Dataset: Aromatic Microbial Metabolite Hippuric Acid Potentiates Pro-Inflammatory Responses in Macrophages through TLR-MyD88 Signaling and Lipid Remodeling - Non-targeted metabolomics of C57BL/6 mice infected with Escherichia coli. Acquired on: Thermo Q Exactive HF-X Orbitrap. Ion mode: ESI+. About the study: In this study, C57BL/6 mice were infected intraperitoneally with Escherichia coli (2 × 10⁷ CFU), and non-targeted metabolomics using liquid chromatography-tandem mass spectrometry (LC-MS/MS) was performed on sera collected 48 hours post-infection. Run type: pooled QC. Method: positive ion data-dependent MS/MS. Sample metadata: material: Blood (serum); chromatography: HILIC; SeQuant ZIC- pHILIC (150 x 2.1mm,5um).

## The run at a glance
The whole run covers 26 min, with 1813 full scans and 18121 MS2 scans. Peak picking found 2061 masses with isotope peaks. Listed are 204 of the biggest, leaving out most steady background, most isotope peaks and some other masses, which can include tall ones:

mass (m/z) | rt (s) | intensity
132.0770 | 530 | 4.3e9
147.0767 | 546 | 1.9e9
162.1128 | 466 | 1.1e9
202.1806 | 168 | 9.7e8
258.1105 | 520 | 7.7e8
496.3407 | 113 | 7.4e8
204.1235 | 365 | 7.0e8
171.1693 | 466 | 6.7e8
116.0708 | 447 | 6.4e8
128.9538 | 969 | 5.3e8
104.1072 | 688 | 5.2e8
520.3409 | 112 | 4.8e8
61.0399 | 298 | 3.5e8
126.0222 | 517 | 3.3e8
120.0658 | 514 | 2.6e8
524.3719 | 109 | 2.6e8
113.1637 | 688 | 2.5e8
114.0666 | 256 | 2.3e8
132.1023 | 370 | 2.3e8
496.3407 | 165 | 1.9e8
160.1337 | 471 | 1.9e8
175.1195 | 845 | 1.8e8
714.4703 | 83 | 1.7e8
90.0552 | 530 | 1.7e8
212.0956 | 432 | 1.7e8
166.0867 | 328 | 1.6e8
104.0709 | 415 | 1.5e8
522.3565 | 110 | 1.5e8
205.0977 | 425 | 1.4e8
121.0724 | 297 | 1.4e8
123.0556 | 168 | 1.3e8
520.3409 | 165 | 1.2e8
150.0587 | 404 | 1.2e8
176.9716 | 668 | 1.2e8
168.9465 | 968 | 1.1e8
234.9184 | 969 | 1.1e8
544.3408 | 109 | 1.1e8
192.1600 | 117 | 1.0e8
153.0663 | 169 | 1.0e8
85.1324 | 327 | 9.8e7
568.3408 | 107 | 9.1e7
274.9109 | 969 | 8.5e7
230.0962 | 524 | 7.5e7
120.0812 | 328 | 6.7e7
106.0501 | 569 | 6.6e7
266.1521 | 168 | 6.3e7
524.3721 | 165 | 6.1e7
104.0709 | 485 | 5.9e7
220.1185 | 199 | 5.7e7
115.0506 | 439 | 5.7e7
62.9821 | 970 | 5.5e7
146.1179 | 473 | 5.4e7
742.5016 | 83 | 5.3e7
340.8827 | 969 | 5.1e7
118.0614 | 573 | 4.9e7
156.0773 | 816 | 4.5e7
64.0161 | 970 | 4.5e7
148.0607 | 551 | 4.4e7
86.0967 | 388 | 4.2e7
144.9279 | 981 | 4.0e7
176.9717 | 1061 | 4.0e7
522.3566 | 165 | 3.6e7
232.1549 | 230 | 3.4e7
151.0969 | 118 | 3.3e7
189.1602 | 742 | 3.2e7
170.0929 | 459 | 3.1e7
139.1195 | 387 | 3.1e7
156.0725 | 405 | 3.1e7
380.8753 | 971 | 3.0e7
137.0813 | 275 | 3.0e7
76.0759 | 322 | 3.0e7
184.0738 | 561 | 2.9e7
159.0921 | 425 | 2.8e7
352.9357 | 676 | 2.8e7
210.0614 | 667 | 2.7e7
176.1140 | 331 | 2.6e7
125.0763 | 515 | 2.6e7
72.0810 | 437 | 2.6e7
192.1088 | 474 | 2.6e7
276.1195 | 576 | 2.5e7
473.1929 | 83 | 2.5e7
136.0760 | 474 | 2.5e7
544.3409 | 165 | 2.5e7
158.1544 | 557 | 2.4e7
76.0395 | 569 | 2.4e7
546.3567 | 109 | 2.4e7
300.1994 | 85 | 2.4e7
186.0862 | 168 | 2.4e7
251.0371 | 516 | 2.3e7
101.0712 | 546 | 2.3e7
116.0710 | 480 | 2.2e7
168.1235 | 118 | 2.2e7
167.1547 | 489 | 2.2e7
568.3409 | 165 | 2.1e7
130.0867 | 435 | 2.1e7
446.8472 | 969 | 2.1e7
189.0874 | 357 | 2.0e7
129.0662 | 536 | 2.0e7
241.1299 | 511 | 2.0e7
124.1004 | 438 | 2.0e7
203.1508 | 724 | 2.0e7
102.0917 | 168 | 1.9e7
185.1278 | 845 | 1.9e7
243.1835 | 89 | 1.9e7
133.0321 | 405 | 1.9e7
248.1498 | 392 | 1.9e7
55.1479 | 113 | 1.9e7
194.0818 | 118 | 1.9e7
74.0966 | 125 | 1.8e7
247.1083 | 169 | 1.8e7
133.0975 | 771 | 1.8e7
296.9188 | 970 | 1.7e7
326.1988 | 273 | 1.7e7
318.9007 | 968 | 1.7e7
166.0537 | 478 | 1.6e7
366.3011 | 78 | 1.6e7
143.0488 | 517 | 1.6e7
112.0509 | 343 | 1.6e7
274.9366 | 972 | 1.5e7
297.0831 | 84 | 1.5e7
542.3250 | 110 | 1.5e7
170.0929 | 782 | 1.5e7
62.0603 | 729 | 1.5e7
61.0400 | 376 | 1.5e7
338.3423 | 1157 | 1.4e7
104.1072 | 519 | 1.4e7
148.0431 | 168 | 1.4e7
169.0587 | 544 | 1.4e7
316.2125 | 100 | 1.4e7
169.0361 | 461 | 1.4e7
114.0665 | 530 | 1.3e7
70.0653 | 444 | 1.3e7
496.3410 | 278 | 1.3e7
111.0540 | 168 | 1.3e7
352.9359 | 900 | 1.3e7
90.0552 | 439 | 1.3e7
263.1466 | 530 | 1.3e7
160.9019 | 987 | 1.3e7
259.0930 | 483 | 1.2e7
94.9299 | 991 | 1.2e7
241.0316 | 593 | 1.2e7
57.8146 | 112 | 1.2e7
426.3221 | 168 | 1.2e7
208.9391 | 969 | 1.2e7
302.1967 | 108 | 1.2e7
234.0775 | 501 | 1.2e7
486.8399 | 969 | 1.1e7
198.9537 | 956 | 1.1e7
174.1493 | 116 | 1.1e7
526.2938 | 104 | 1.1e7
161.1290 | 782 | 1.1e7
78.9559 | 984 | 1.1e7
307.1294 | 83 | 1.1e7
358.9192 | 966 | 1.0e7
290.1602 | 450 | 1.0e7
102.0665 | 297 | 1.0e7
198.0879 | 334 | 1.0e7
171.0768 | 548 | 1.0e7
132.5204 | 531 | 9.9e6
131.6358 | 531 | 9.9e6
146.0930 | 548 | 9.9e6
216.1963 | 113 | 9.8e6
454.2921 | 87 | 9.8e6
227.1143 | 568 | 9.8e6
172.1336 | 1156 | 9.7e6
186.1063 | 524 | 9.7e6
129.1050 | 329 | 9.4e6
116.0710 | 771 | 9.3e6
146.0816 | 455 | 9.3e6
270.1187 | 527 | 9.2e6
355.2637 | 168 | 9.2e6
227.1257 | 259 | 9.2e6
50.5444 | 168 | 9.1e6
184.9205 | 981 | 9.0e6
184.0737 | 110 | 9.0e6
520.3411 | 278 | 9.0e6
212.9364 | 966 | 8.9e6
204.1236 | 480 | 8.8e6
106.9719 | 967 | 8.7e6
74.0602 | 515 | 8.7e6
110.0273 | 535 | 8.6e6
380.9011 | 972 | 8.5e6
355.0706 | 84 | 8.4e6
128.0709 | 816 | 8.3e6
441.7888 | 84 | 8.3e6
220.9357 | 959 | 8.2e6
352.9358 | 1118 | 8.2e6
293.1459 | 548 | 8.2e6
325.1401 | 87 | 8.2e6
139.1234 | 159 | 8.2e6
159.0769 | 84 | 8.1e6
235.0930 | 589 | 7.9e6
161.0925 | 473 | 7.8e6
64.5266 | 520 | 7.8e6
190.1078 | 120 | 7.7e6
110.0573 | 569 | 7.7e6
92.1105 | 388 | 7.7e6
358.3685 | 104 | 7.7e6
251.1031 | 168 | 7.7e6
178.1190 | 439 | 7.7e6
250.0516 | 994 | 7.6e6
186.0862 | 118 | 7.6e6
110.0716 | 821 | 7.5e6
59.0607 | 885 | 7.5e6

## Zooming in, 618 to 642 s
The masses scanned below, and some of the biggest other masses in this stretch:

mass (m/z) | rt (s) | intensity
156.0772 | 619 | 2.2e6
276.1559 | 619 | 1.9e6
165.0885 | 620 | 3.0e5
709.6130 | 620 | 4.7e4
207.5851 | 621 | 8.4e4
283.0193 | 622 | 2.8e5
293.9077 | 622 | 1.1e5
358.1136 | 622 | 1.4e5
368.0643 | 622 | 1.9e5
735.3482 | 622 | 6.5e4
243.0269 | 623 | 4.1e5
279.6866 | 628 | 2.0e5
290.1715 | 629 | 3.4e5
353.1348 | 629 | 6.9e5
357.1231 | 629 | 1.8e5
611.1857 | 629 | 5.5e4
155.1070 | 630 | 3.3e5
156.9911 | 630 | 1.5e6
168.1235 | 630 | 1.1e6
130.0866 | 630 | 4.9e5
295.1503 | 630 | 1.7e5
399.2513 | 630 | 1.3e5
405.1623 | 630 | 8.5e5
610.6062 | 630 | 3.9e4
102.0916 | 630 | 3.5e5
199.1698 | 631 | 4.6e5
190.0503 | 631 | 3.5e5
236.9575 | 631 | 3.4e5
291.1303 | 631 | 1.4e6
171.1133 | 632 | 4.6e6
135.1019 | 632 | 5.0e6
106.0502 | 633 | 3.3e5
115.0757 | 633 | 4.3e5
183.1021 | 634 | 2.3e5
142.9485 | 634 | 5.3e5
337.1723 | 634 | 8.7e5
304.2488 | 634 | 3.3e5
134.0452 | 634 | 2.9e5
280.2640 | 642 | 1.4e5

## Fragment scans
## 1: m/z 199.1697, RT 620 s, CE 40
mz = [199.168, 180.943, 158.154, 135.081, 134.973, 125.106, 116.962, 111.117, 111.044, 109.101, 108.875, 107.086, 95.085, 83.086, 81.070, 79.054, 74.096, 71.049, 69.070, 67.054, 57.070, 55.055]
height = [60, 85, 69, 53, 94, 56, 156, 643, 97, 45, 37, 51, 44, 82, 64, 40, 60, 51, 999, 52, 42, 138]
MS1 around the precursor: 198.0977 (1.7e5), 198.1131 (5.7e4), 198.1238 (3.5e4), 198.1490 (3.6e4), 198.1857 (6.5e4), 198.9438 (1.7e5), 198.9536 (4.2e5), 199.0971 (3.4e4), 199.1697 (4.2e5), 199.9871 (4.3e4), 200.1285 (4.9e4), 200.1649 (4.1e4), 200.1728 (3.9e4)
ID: C12H23O2+; most likely C12H22O2 as [M+H]+. No structure assigned. The spectrum may be mixed.
Annotated peaks: 199.168 C12H23O2+ precursor | 111.117 C8H15+ | 109.101 C8H13+ | 107.086 C8H11+ | 95.085 C7H11+ | 83.086 C6H11+ | 81.070 C6H9+ | 79.054 C6H7+ | 71.049 C4H7O+ | 69.070 C5H9+ | 67.054 C5H7+ | 57.070 C4H9+ | 55.055 C4H7+

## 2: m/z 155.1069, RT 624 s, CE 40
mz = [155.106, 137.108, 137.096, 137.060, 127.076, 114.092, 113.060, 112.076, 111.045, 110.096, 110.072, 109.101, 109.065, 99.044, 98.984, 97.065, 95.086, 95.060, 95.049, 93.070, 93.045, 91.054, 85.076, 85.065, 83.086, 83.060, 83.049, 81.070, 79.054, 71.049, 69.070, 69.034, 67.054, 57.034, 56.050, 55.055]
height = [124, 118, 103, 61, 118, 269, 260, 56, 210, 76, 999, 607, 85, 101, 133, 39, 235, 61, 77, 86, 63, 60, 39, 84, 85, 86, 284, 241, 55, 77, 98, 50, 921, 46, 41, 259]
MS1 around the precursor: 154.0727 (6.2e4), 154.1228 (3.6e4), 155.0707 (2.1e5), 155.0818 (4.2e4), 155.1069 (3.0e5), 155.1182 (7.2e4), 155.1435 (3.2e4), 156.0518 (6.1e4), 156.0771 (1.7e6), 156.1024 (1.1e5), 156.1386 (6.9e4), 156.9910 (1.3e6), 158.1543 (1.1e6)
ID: C9H15O2+; most likely C9H14O2 as [M+H]+. No structure assigned. The spectrum may be mixed.
Possible structures for C9H14O2 [M+H]+ (probability): 5-pentyl-3H-furan-2-one, CCCCCC1=CCC(=O)O1 0.06 | other 0.94
Annotated peaks: 155.106 C9H15O2+ precursor | 137.096 C9H13O+ | 127.076 C7H11O2+ | 113.060 C6H9O2+ | 111.045 C6H7O2+ | 109.101 C8H13+ | 109.065 C7H9O+ | 99.044 C5H7O2+ | 95.086 C7H11+ | 95.049 C6H7O+ | 93.070 C7H9+ | 91.054 C7H7+ | 85.065 C5H9O+ | 83.086 C6H11+ | 83.049 C5H7O+ | 81.070 C6H9+ | 79.054 C6H7+ | 71.049 C4H7O+ | 69.070 C5H9+ | 69.034 C4H5O+ | 67.054 C5H7+ | 57.034 C3H5O+ | 55.055 C4H7+

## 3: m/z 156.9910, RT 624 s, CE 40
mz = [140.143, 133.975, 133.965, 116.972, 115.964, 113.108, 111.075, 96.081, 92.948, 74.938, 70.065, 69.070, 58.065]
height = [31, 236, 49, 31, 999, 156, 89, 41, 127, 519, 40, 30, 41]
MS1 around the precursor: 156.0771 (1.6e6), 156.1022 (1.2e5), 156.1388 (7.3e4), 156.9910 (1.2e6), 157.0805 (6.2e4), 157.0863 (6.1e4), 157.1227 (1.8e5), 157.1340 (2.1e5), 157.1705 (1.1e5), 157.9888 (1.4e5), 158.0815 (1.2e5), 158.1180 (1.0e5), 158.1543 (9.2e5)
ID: Likely inorganic or metal-containing ion.

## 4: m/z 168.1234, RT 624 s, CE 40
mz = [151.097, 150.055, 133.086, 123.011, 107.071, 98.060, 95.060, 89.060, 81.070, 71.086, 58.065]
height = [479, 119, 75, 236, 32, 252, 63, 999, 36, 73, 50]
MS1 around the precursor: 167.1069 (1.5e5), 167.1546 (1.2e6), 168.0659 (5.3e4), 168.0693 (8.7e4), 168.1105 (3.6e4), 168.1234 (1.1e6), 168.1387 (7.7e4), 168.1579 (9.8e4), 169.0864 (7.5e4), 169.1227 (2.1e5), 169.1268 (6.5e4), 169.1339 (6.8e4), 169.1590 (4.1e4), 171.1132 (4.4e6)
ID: Ion formula C6H18NO4+; adduct and structure open. Likely class: Organooxygen compounds.
Annotated peaks: 151.097 C6H15O4+ | 133.086 C6H13O3+ | 89.060 C4H9O2+ | 71.086 C5H11+

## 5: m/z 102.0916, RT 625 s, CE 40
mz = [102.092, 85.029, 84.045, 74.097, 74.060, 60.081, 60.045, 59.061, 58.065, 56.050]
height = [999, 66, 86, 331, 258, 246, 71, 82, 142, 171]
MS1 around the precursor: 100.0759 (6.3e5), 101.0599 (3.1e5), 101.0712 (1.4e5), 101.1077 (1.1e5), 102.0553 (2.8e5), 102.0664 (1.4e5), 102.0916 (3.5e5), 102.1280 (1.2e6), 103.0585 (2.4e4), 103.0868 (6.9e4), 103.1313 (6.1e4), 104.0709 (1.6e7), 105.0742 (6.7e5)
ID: Ion formula C5H12NO+; adduct and structure open. Likely class: Carboxylic acids and derivatives.
Annotated peaks: 102.092 C5H12NO+ precursor | 74.097 C4H12N+ | 74.060 C3H8NO+ | 60.081 C3H10N+ | 60.045 C2H6NO+ | 58.065 C3H8N+ | 56.050 C3H6N+

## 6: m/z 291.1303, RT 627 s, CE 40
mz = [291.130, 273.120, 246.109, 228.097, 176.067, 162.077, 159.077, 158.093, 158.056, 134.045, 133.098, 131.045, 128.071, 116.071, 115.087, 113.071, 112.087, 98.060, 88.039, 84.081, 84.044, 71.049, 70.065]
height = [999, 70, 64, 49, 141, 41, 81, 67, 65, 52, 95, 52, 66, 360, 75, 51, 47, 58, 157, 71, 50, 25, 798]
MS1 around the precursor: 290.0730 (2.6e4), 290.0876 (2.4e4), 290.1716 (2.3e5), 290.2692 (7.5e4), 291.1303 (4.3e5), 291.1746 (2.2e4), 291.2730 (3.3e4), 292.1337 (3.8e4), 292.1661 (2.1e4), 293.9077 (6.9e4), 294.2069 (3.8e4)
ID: C10H18N4O6, [M+H]+: Argininosuccinic acid or an isomer (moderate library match). N=C(NCCCC(N)C(=O)O)NC(CC(=O)O)C(=O)O. (Carboxylic acids and derivatives).
Annotated peaks: 291.130 C10H19N4O6+ precursor | 273.120 C10H17N4O5+ | 246.109 C9H16N3O5+ | 176.067 C5H10N3O4+ | 159.077 C6H11N2O3+ | 158.056 C5H8N3O3+ | 134.045 C4H8NO4+ | 133.098 C5H13N2O2+ | 131.045 C4H7N2O3+ | 116.071 C5H10NO2+ | 115.087 C5H11N2O+ | 113.071 C5H9N2O+ | 112.087 C5H10N3+ | 88.039 C3H6NO2+ | 70.065 C4H8N+

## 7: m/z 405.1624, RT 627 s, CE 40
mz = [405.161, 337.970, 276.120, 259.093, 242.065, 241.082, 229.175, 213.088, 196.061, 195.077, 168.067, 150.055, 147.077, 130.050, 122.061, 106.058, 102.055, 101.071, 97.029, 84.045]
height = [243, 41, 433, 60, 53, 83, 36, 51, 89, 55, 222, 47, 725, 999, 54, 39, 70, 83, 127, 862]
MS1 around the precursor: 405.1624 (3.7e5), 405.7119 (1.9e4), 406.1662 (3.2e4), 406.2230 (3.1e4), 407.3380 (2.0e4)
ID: C15H25N4O9+; most likely C15H24N4O9 as [M+H]+. No structure assigned. Likely class: Carboxylic acids and derivatives.
Possible structures for C15H24N4O9 [M+H]+ (probability): NC(=O)CCC(NC(=O)CCC(NC(=O)CCC(N)C(=O)O)C(=O)O)C(=O)O 0.44 | other 0.56
Annotated peaks: 405.161 C15H25N4O9+ precursor | 276.120 C10H18N3O6+ | 259.093 C10H15N2O6+ | 241.082 C10H13N2O5+ | 213.088 C9H13N2O4+ | 196.061 C9H10NO4+ | 195.077 C9H11N2O3+ | 168.067 C8H10NO3+ | 150.055 C8H8NO2+ | 147.077 C5H11N2O3+ | 130.050 C5H8NO3+ | 122.061 C7H8NO+ | 102.055 C4H8NO2+ | 101.071 C4H9N2O+ | 97.029 C5H5O2+ | 84.045 C4H6NO+

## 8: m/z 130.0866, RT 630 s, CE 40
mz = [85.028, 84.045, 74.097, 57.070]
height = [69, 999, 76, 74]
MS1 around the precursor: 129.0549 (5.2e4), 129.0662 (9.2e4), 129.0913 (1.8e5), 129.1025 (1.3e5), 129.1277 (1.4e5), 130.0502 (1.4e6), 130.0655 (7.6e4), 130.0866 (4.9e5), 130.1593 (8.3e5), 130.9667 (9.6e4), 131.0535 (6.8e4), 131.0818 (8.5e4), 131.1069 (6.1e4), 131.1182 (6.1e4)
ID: C6H12NO2+; most likely C6H11NO2 as [M+H]+. No structure assigned. Likely class: Carboxylic acids and derivatives. The spectrum may be mixed.
Possible structures for C6H11NO2 [M+H]+ (probability): Pipecolic acid, O=C(O)C1CCCCN1 0.38 | other 0.62
Annotated peaks: 85.028 C4H5O2+ | 84.045 C4H6NO+ | 74.097 C4H12N+ | 57.070 C4H9+

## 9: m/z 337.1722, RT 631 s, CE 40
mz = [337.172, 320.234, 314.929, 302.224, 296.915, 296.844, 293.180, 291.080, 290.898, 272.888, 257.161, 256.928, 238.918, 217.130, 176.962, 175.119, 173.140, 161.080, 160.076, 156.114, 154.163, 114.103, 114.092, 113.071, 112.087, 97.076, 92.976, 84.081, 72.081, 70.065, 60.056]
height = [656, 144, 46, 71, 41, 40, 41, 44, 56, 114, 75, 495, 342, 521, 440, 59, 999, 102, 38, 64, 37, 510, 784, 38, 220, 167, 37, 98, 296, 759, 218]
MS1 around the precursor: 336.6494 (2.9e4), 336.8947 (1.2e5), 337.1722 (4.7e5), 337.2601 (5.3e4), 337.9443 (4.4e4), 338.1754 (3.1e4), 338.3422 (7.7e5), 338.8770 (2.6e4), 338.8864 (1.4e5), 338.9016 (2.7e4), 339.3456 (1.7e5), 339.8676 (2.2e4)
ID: Best ion formula, uncertain: C12H25N4O7+.
Annotated peaks: 337.172 C12H25N4O7+ precursor | 257.161 C11H21N4O3+ | 217.130 C8H17N4O3+ | 175.119 C6H15N4O2+ | 173.140 C7H17N4O+ | 156.114 C7H14N3O+ | 114.103 C5H12N3+ | 114.092 C6H12NO+ | 112.087 C5H10N3+ | 97.076 C5H9N2+ | 84.081 C5H10N+ | 72.081 C4H10N+ | 70.065 C4H8N+

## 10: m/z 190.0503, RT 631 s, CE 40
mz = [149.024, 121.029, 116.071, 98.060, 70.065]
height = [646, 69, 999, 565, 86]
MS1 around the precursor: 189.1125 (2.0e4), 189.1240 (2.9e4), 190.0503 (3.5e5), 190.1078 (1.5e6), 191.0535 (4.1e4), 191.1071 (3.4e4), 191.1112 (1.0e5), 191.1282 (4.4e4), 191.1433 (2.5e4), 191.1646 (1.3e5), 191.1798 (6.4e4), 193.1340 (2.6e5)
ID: Best ion formula, uncertain: C10H8NO3+. The spectrum may be mixed.

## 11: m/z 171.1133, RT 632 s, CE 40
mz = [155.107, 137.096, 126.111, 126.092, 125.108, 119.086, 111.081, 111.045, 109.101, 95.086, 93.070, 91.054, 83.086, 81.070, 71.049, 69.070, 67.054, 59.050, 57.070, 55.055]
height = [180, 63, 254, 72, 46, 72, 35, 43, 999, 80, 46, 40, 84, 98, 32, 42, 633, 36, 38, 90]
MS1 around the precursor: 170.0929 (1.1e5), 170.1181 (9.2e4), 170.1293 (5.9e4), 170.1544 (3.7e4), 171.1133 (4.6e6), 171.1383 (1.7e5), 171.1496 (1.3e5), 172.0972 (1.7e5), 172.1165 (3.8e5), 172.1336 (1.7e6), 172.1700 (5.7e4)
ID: Ion formula C8H15N2O2+; adduct and structure open.

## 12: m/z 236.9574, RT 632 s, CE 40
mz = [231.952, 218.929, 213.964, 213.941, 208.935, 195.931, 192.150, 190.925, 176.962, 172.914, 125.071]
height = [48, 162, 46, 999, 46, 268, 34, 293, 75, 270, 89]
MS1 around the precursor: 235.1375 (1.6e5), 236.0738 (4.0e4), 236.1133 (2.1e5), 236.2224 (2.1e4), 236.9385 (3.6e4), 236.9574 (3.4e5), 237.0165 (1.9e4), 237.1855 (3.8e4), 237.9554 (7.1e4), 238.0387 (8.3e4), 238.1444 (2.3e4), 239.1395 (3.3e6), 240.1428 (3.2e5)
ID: Likely inorganic or metal-containing ion.

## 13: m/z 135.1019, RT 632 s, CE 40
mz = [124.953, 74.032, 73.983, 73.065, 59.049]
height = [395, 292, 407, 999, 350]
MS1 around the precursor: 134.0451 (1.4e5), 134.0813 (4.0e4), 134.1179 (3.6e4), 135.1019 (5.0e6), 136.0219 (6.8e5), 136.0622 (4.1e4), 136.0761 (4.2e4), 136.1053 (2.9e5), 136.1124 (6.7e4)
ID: C6H15O3+; most likely C6H14O3 as [M+H]+. No structure assigned. Likely class: Organooxygen compounds.
Annotated peaks: 73.065 C4H9O+ | 59.049 C3H7O+

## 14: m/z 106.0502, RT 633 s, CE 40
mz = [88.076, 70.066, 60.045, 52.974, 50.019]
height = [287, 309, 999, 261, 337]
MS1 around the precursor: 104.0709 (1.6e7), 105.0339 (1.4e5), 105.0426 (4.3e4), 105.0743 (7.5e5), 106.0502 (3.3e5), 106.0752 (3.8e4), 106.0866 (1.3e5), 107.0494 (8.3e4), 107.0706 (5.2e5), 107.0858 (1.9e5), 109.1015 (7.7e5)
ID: C3H8NO3+; most likely C3H7NO3 as [M+H]+. No structure assigned.

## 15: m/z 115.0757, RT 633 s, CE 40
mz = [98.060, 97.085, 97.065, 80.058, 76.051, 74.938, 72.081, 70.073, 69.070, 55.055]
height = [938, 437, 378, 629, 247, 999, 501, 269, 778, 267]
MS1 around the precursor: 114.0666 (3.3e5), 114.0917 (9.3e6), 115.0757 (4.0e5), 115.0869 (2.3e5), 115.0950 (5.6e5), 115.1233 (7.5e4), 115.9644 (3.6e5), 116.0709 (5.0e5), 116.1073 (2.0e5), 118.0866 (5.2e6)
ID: C6H11O2+; most likely C6H10O2 as [M+H]+. No structure assigned. The spectrum may be mixed.

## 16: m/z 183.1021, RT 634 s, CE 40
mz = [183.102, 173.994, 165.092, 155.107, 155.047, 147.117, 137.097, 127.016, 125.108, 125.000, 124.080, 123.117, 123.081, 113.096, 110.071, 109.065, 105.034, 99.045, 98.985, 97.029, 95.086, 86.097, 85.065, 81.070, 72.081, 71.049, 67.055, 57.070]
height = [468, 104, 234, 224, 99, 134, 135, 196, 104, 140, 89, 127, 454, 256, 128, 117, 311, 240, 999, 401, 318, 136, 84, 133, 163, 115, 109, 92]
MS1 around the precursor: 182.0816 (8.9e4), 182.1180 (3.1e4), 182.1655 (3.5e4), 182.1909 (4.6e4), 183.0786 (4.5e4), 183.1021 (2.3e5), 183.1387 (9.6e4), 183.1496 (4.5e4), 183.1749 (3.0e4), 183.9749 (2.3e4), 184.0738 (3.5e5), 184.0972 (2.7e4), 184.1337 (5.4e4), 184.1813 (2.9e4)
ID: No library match. No confident formula. Precursor loses C2H4O2 to 123.081. Low-mass fragments fit 165.092 C10H13O2+, 155.107 C9H15O2+, 137.097 C9H13O+, 125.108 C7H13N2+, 123.117 C9H15+, 123.081 C8H11O+, 113.096 C7H13O+, 110.071 C5H8N3+, 99.045 C5H7O2+, 97.029 C5H5O2+, 95.086 C7H11+, 85.065 C5H9O+, 81.070 C6H9+, 72.081 C4H10N+, 71.049 C4H7O+, 67.055 C5H7+, 57.070 C4H9+. The spectrum may be mixed.

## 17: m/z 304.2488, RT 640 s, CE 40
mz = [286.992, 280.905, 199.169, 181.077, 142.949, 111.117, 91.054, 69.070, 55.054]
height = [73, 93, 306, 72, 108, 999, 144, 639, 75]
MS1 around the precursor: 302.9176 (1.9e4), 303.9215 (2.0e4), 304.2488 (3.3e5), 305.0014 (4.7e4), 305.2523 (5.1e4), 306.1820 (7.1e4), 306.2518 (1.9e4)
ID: Ion formula C16H34NO4+; adduct and structure open. Likely class: Carboxylic acids and derivatives.
Annotated peaks: 199.169 C12H23O2+ | 111.117 C8H15+ | 91.054 C7H7+ | 69.070 C5H9+ | 55.054 C4H7+

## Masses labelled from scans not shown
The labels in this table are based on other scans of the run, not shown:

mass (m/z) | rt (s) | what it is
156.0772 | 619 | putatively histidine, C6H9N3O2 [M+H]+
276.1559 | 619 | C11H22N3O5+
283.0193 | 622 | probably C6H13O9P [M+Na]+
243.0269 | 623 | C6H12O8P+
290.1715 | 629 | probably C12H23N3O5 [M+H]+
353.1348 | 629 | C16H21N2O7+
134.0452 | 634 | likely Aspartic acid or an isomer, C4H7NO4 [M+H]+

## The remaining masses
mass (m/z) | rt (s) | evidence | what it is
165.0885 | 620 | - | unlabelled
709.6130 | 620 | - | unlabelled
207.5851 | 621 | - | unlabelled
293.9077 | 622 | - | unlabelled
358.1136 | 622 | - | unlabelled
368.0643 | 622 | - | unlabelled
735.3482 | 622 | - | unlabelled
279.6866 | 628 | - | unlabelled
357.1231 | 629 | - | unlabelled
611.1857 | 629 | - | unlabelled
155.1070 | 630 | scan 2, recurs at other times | probably C9H14O2 [M+H]+ (the spectrum may be mixed) (perhaps background, or a peak's tail)
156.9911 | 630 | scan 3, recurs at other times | probably an inorganic or metal-containing ion (perhaps background, or a peak's tail)
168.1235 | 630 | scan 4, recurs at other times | C6H18NO4+ (perhaps background, or a peak's tail)
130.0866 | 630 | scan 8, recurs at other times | probably C6H11NO2 [M+H]+ (the spectrum may be mixed) (perhaps background, or a peak's tail)
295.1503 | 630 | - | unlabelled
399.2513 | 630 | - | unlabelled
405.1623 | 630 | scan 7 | probably C15H24N4O9 [M+H]+
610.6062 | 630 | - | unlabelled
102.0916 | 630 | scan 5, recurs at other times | C5H12NO+ (perhaps background, or a peak's tail)
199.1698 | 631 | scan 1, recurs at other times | probably C12H22O2 [M+H]+ (the spectrum may be mixed) (perhaps background, or a peak's tail)
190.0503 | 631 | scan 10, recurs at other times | tentatively C10H8NO3+ (the spectrum may be mixed) (perhaps background, or a peak's tail)
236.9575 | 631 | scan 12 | probably an inorganic or metal-containing ion
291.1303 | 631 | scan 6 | tentatively Argininosuccinic acid or an isomer, C10H18N4O6 [M+H]+
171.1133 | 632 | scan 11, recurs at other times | probably C8H15N2O2+ (perhaps background, or a peak's tail)
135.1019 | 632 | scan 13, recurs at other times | probably C6H14O3 [M+H]+ (perhaps background, or a peak's tail)
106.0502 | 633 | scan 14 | probably C3H7NO3 [M+H]+
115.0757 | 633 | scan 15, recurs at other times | probably C6H10O2 [M+H]+ (the spectrum may be mixed) (perhaps background, or a peak's tail)
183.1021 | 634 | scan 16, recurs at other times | unlabelled (perhaps background, or a peak's tail)
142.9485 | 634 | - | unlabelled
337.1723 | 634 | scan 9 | tentatively C12H25N4O7+
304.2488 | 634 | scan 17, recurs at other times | C16H34NO4+ (perhaps background, or a peak's tail)
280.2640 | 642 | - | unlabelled